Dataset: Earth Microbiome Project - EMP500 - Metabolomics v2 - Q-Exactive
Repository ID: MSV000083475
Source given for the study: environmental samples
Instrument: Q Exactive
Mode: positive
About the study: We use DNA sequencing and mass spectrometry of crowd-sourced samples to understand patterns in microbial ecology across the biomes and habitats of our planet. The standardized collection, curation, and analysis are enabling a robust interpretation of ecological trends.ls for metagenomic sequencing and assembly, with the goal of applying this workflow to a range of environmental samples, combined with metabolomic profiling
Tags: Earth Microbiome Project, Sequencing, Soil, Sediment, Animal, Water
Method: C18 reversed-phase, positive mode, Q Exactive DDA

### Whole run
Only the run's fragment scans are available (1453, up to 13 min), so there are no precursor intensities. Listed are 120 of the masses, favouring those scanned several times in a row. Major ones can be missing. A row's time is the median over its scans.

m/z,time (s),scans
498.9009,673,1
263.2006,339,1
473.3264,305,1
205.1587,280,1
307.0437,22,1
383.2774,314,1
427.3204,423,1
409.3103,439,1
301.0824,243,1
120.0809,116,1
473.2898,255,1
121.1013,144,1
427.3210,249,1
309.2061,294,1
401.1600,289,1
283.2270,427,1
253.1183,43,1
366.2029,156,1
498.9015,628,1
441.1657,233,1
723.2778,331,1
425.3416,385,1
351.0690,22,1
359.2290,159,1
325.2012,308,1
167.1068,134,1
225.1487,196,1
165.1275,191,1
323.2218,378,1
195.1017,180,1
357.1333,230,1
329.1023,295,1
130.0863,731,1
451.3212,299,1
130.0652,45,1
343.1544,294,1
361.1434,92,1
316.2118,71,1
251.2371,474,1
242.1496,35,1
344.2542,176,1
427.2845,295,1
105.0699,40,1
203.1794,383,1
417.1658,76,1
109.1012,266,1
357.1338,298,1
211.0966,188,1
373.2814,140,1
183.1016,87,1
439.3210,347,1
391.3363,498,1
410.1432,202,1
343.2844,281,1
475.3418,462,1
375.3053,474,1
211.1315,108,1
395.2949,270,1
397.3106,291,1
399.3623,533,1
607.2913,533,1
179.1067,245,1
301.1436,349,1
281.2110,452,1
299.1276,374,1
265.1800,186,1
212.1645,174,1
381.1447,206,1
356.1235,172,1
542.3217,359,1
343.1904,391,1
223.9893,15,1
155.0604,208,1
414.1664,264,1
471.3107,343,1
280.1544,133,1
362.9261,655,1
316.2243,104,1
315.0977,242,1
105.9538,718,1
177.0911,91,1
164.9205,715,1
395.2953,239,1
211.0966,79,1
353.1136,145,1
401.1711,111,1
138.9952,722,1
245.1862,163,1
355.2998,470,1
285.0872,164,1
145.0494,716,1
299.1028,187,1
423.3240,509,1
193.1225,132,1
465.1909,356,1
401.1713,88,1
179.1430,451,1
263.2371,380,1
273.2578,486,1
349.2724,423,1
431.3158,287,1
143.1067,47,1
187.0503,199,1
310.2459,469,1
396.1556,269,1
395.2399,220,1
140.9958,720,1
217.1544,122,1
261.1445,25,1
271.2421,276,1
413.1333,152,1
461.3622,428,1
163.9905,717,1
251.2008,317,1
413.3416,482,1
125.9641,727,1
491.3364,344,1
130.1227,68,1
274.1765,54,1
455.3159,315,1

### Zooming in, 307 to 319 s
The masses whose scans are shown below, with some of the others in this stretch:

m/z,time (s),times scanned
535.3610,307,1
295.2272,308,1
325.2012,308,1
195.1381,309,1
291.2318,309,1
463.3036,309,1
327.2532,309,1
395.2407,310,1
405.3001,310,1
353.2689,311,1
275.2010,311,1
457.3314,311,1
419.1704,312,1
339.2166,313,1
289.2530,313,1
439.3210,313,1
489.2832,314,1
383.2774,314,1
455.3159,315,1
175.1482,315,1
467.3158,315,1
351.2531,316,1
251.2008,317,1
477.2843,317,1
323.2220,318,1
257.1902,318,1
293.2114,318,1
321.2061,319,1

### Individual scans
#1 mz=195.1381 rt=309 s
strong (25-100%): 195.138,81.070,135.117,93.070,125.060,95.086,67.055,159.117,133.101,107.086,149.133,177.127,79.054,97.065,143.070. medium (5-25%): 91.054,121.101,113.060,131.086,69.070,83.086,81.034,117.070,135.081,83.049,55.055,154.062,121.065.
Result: Ion formula C12H19O2+; adduct and structure open.
Peak assignments: 195.138 C12H19O2+ precursor | 177.127 C12H17O+ (loss of H2O) | 159.117 C12H15+ (loss of 2 H2O) | 149.133 C11H17+ (loss of CH2O2) | 135.081 C9H11O+ (loss of C3H8O) | 131.086 C10H11+ | 125.060 C7H9O2+ (loss of C5H10) | 121.065 C8H9O+ (loss of C4H10O) | 117.070 C9H9+ | 113.060 C6H9O2+ (loss of C6H10) | 107.086 C8H11+ (loss of C4H8O2) | 97.065 C6H9O+ (loss of C6H10O) | 95.086 C7H11+ | 93.070 C7H9+ | 91.054 C7H7+ | 83.086 C6H11+ | 83.049 C5H7O+ | 81.070 C6H9+ | 81.034 C5H5O+ | 79.054 C6H7+ | 69.070 C5H9+ | 67.055 C5H7+ | 55.055 C4H7+

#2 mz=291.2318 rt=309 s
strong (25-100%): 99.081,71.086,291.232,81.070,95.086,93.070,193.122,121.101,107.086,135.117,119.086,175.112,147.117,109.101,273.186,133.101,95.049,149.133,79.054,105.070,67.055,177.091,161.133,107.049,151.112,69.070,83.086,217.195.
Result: Ion formula C19H31O2+; adduct and structure open.
Peak assignments: 291.232 C19H31O2+ precursor | 217.195 C16H25+ (loss of C3H6O2) | 193.122 C12H17O2+ (loss of C7H14) | 177.091 C11H13O2+ | 175.112 C12H15O+ | 161.133 C12H17+ | 151.112 C10H15O+ | 149.133 C11H17+ | 119.086 C9H11+ | 109.101 C8H13+ | 107.086 C8H11+ | 107.049 C7H7O+ | 105.070 C8H9+ | 99.081 C6H11O+ | 95.086 C7H11+ | 95.049 C6H7O+ | 93.070 C7H9+ | 83.086 C6H11+ | 81.070 C6H9+ | 79.054 C6H7+ | 71.086 C5H11+ | 69.070 C5H9+ | 67.055 C5H7+

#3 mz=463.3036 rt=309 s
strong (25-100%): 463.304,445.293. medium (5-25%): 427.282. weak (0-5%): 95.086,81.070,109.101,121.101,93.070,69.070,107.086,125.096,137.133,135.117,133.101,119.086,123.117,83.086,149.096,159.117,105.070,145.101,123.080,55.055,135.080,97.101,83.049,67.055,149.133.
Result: Ion formula probably C25H44NaO6+.
Peak assignments: 463.304 C25H44NaO6+ precursor | 445.293 C25H42NaO5+ (loss of H2O) | 137.133 C10H17+ | 125.096 C8H13O+ | 109.101 C8H13+ | 107.086 C8H11+ | 95.086 C7H11+ | 93.070 C7H9+ | 81.070 C6H9+ | 69.070 C5H9+

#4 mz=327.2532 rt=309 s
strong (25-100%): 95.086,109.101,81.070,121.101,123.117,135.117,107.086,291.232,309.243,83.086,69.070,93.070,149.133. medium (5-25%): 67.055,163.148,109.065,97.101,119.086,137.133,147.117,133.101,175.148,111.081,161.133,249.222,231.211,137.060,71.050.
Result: Ion C19H35O4+, likely [M+H]+ of C19H34O4; structure open.
Peak assignments: 309.243 C19H33O3+ (loss of H2O) | 291.232 C19H31O2+ (loss of 2 H2O) | 249.222 C17H29O+ (loss of C2H6O3) | 231.211 C17H27+ | 175.148 C13H19+ | 163.148 C12H19+ | 161.133 C12H17+ | 149.133 C11H17+ | 137.133 C10H17+ | 137.060 C8H9O2+ | 123.117 C9H15+ | 119.086 C9H11+ | 111.081 C7H11O+ | 109.101 C8H13+ | 109.065 C7H9O+ | 107.086 C8H11+ | 97.101 C7H13+ | 95.086 C7H11+ | 93.070 C7H9+ | 83.086 C6H11+ | 81.070 C6H9+ | 71.050 C4H7O+ | 69.070 C5H9+ | 67.055 C5H7+

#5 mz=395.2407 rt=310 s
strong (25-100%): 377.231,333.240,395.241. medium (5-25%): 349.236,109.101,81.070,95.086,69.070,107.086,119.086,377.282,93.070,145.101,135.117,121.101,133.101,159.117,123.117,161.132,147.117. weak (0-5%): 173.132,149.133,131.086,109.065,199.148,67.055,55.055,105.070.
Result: Ion C20H36NaO6+, likely [M+Na]+ of C20H36O6; structure open.
Peak assignments: 395.241 C20H36NaO6+ precursor | 377.231 C20H34NaO5+ (loss of H2O) | 349.236 C19H34NaO4+ (loss of CH2O2) | 333.240 C19H34NaO3+ (loss of CH2O3) | 199.148 C15H19+ | 173.132 C13H17+ | 161.132 C12H17+ | 159.117 C12H15+ | 149.133 C11H17+ | 131.086 C10H11+ | 123.117 C9H15+ | 119.086 C9H11+ | 109.101 C8H13+ | 109.065 C7H9O+ | 107.086 C8H11+ | 105.070 C8H9+ | 95.086 C7H11+ | 93.070 C7H9+ | 81.070 C6H9+ | 69.070 C5H9+ | 67.055 C5H7+ | 55.055 C4H7+

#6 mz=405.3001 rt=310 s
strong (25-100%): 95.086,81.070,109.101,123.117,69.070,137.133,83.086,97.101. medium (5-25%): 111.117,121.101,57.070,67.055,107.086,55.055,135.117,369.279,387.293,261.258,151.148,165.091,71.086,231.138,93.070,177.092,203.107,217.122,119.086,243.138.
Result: Ion formula C25H41O4+; adduct and structure open.
Peak assignments: 369.279 C25H37O2+ (loss of 2 H2O) | 261.258 C19H33+ | 231.138 C15H19O2+ | 217.122 C14H17O2+ | 203.107 C13H15O2+ | 177.092 C11H13O2+ | 165.091 C10H13O2+ | 151.148 C11H19+ | 137.133 C10H17+ | 123.117 C9H15+ | 119.086 C9H11+ | 111.117 C8H15+ | 109.101 C8H13+ | 107.086 C8H11+ | 97.101 C7H13+ | 95.086 C7H11+ | 93.070 C7H9+ | 83.086 C6H11+ | 81.070 C6H9+ | 71.086 C5H11+ | 69.070 C5H9+ | 67.055 C5H7+ | 57.070 C4H9+ | 55.055 C4H7+

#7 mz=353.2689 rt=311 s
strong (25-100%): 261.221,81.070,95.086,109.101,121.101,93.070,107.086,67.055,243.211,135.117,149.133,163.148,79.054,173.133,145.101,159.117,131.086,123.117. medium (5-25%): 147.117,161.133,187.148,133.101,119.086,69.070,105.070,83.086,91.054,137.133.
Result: A weak lead: MG 18:3, C21H36O4, [M+H]+.
Peak assignments: 261.221 C18H29O+ (loss of C3H8O3) | 243.211 C18H27+ | 187.148 C14H19+ | 173.133 C13H17+ | 163.148 C12H19+ | 161.133 C12H17+ | 159.117 C12H15+ | 149.133 C11H17+ | 137.133 C10H17+ | 131.086 C10H11+ | 123.117 C9H15+ | 119.086 C9H11+ | 109.101 C8H13+ | 107.086 C8H11+ | 105.070 C8H9+ | 95.086 C7H11+ | 93.070 C7H9+ | 91.054 C7H7+ | 83.086 C6H11+ | 81.070 C6H9+ | 79.054 C6H7+ | 69.070 C5H9+ | 67.055 C5H7+

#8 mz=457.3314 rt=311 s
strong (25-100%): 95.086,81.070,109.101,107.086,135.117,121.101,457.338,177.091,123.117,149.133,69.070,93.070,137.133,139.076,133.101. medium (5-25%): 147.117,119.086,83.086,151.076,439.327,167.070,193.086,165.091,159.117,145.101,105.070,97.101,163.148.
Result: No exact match. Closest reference: Ergosterol peroxide, CC(C)C(C)C=CC(C)C1CCC2C1(C)CCC1C23C=CC2(CC(O)CCC12C)OO3 ([M+H]+ 429.3363), shifted by +27.9949 (+CO). That gives C29H44O4 ([M+H]+). Treat the relationship as a lead only.
Peak assignments: 177.091 C11H13O2+ | 163.148 C12H19+ | 159.117 C12H15+ | 149.133 C11H17+ | 137.133 C10H17+ | 123.117 C9H15+ | 119.086 C9H11+ | 109.101 C8H13+ | 107.086 C8H11+ | 105.070 C8H9+ | 97.101 C7H13+ | 95.086 C7H11+ | 93.070 C7H9+ | 83.086 C6H11+ | 81.070 C6H9+ | 69.070 C5H9+

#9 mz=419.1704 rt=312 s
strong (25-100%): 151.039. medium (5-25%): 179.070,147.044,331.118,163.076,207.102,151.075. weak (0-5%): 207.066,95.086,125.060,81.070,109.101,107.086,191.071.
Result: Ion C22H27O8+, likely [M+H]+ of C22H26O8; structure open.
Peak assignments: 331.118 C18H19O6+ (loss of C4H8O2) | 207.102 C12H15O3+ | 207.066 C11H11O4+ | 179.070 C10H11O3+ | 163.076 C10H11O2+ | 151.075 C9H11O2+ | 151.039 C8H7O3+ | 147.044 C9H7O2+

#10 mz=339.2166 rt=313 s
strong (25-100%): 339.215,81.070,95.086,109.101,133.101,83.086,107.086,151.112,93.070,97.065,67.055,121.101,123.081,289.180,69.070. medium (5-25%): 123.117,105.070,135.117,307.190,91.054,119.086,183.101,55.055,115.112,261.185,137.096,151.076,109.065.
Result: Ion formula C19H31O5+; adduct and structure open.
Peak assignments: 339.215 C19H31O5+ precursor | 307.190 C18H27O4+ (loss of CH4O) | 289.180 C18H25O3+ | 261.185 C17H25O2+ (loss of C2H6O3) | 183.101 C10H15O3+ | 151.112 C10H15O+ | 151.076 C9H11O2+ | 137.096 C9H13O+ | 123.117 C9H15+ | 123.081 C8H11O+ | 119.086 C9H11+ | 115.112 C7H15O+ | 109.101 C8H13+ | 109.065 C7H9O+ | 107.086 C8H11+ | 105.070 C8H9+ | 97.065 C6H9O+ | 95.086 C7H11+ | 93.070 C7H9+ | 91.054 C7H7+ | 83.086 C6H11+ | 81.070 C6H9+ | 69.070 C5H9+ | 67.055 C5H7+ | 55.055 C4H7+

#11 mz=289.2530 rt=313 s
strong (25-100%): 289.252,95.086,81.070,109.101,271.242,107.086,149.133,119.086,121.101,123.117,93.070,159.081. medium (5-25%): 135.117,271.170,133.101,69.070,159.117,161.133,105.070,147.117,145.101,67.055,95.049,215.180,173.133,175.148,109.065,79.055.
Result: Ion formula C20H33O+; adduct and structure open.
Peak assignments: 289.252 C20H33O+ precursor | 271.242 C20H31+ (loss of H2O) | 215.180 C16H23+ (loss of C4H10O) | 175.148 C13H19+ | 173.133 C13H17+ | 161.133 C12H17+ | 159.117 C12H15+ | 149.133 C11H17+ | 123.117 C9H15+ | 119.086 C9H11+ | 109.101 C8H13+ | 109.065 C7H9O+ | 107.086 C8H11+ | 105.070 C8H9+ | 95.086 C7H11+ | 95.049 C6H7O+ | 93.070 C7H9+ | 81.070 C6H9+ | 79.055 C6H7+ | 69.070 C5H9+ | 67.055 C5H7+

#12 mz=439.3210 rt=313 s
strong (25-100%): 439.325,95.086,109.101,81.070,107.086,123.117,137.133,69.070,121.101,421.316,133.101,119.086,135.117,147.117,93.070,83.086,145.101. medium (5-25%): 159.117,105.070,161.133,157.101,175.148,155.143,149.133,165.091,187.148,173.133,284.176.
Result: Comes out with scan 8, and together they fit one molecule, C29H44O4, as [M+H]+ there and [M+H-H2O]+ here. The ion is then C29H43O3+.
Peak assignments: 439.325 C29H43O3+ precursor | 187.148 C14H19+ | 175.148 C13H19+ | 173.133 C13H17+ | 161.133 C12H17+ | 159.117 C12H15+ | 157.101 C12H13+ | 149.133 C11H17+ | 137.133 C10H17+ | 123.117 C9H15+ | 119.086 C9H11+ | 109.101 C8H13+ | 107.086 C8H11+ | 105.070 C8H9+ | 95.086 C7H11+ | 93.070 C7H9+ | 83.086 C6H11+ | 81.070 C6H9+ | 69.070 C5H9+

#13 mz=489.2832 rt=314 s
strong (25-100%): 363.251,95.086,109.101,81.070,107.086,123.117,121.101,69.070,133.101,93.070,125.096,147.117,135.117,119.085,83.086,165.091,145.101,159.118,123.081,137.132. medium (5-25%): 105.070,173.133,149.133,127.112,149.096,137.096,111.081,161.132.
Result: Ion formula probably C28H41O7+. This ion alone may not settle the call.
Peak assignments: 173.133 C13H17+ | 165.091 C10H13O2+ | 161.132 C12H17+ | 159.118 C12H15+ | 149.133 C11H17+ | 149.096 C10H13O+ | 137.132 C10H17+ | 137.096 C9H13O+ | 127.112 C8H15O+ | 125.096 C8H13O+ | 123.117 C9H15+ | 123.081 C8H11O+ | 119.085 C9H11+ | 111.081 C7H11O+ | 109.101 C8H13+ | 107.086 C8H11+ | 105.070 C8H9+ | 95.086 C7H11+ | 93.070 C7H9+ | 83.086 C6H11+ | 81.070 C6H9+ | 69.070 C5H9+

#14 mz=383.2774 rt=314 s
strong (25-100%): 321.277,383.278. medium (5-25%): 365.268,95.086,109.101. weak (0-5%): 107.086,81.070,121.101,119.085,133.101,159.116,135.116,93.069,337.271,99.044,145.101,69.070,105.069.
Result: Losses from the precursor: H2O to 365.268. Low-mass fragments fit 109.101 C8H13+, 95.086 C7H11+. Ranked ion formulas (unconfirmed): C20H40NaO5+, score 0.23.

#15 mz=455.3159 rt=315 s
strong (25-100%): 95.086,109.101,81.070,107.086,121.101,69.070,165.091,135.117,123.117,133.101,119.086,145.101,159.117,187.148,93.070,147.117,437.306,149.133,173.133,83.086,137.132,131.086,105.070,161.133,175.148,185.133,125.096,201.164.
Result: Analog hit: enoxolone | CC1(C(=O)O)CCC2(C)CCC3(C)C(=CC(=O)C4C5(C)CCC(O)C(C)(C)C5CCC43C)C2C1 | [M+H-H2O]+ | delta +1.9793 | +O -CH2. Ion formula C29H43O4+. Treat the relationship as a lead only.
Peak assignments: 437.306 C29H41O3+ (loss of H2O) | 201.164 C15H21+ | 187.148 C14H19+ | 185.133 C14H17+ | 175.148 C13H19+ | 173.133 C13H17+ | 165.091 C10H13O2+ | 161.133 C12H17+ | 159.117 C12H15+ | 149.133 C11H17+ | 131.086 C10H11+ | 125.096 C8H13O+ | 123.117 C9H15+ | 119.086 C9H11+ | 109.101 C8H13+ | 107.086 C8H11+ | 105.070 C8H9+ | 95.086 C7H11+ | 93.070 C7H9+ | 83.086 C6H11+ | 81.070 C6H9+ | 69.070 C5H9+

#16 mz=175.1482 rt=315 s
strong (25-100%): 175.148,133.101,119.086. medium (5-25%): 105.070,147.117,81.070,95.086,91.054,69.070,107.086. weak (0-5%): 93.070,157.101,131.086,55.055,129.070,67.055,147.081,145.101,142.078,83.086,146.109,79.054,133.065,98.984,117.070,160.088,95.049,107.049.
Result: Ion formula C13H19+; adduct and structure open.
Peak assignments: 175.148 C13H19+ precursor | 131.086 C10H11+ (loss of C3H8) | 119.086 C9H11+ (loss of C4H8) | 107.086 C8H11+ (loss of C5H8) | 105.070 C8H9+ (loss of C5H10) | 95.086 C7H11+ (loss of C6H8) | 93.070 C7H9+ (loss of C6H10) | 91.054 C7H7+ (loss of C6H12) | 81.070 C6H9+ (loss of C7H10) | 69.070 C5H9+ | 55.055 C4H7+

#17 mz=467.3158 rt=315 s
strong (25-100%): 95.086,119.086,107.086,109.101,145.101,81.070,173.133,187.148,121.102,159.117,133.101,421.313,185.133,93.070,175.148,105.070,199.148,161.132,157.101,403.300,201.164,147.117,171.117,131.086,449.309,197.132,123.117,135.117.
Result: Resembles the [M+H-H2O]+ spectrum of enoxolone (CC1(C(=O)O)CCC2(C)CCC3(C)C(=CC(=O)C4C5(C)CCC(O)C(C)(C)C5CCC43C)C2C1, m/z 453.3363); the precursor differs by +O -H2. That gives C30H43O4+. Suggests CH2 oxidized to a carbonyl. The link is tentative.
Peak assignments: 201.164 C15H21+ | 199.148 C15H19+ | 187.148 C14H19+ | 185.133 C14H17+ | 175.148 C13H19+ | 173.133 C13H17+ | 171.117 C13H15+ | 161.132 C12H17+ | 159.117 C12H15+ | 157.101 C12H13+ | 131.086 C10H11+ | 123.117 C9H15+ | 119.086 C9H11+ | 109.101 C8H13+ | 107.086 C8H11+ | 105.070 C8H9+ | 95.086 C7H11+ | 93.070 C7H9+ | 81.070 C6H9+

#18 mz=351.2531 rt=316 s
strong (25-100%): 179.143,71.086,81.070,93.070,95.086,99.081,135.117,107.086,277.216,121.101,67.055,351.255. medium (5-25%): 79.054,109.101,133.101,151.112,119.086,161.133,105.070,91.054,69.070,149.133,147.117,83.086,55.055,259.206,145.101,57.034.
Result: Ion formula C21H35O4+; adduct and structure open.
Peak assignments: 351.255 C21H35O4+ precursor | 277.216 C18H29O2+ (loss of C3H6O2) | 259.206 C18H27O+ (loss of C3H8O3) | 179.143 C12H19O+ | 161.133 C12H17+ | 151.112 C10H15O+ | 149.133 C11H17+ | 119.086 C9H11+ | 109.101 C8H13+ | 107.086 C8H11+ | 105.070 C8H9+ | 99.081 C6H11O+ | 95.086 C7H11+ | 93.070 C7H9+ | 91.054 C7H7+ | 83.086 C6H11+ | 81.070 C6H9+ | 79.054 C6H7+ | 71.086 C5H11+ | 69.070 C5H9+ | 67.055 C5H7+ | 57.034 C3H5O+ | 55.055 C4H7+

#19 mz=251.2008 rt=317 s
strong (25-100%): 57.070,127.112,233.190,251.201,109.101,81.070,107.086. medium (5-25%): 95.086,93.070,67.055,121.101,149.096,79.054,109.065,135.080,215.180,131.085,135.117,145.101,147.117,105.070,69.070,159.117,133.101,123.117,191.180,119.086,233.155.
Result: Ion formula C16H27O2+; adduct and structure open.
Peak assignments: 251.201 C16H27O2+ precursor | 233.190 C16H25O+ (loss of H2O) | 215.180 C16H23+ (loss of 2 H2O) | 191.180 C14H23+ (loss of C2H4O2) | 149.096 C10H13O+ | 135.080 C9H11O+ | 131.085 C10H11+ | 127.112 C8H15O+ | 123.117 C9H15+ | 119.086 C9H11+ | 109.101 C8H13+ | 109.065 C7H9O+ | 107.086 C8H11+ | 105.070 C8H9+ | 95.086 C7H11+ | 93.070 C7H9+ | 81.070 C6H9+ | 79.054 C6H7+ | 69.070 C5H9+ | 67.055 C5H7+ | 57.070 C4H9+

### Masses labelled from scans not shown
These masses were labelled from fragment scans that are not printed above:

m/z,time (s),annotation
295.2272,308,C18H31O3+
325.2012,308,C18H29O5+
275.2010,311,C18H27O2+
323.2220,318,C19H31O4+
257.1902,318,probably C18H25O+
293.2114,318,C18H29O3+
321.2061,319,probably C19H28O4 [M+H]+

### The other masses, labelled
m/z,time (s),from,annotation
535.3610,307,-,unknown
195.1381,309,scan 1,C12H19O2+
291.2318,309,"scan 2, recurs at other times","C19H31O2+ (perhaps background, or a peak's tail)"
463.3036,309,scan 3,tentatively C25H44NaO6+
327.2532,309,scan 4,probably C19H34O4 [M+H]+
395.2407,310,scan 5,probably C20H36O6 [M+Na]+
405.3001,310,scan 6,C25H41O4+
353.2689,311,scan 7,"tentatively MG 18:3, C21H36O4 [M+H]+"
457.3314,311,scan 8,probably C29H44O4 [M+H]+
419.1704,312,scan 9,probably C22H26O8 [M+H]+
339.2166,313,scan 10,C19H31O5+
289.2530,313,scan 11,C20H33O+
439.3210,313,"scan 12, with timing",probably [M+H-H2O]+ of the molecule that gives 457.3314 (C29H44O4)
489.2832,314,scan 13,tentatively C28H41O7+
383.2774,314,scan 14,unknown
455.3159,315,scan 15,C29H43O4+
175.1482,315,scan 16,C13H19+
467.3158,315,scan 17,C30H43O4+
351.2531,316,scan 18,C21H35O4+
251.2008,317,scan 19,C16H27O2+
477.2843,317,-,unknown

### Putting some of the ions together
- At 311 s, 2 masses probably come from one molecule, C29H44O4: 457.3314 [M+H]+ and 439.3210 [M+H-H2O]+.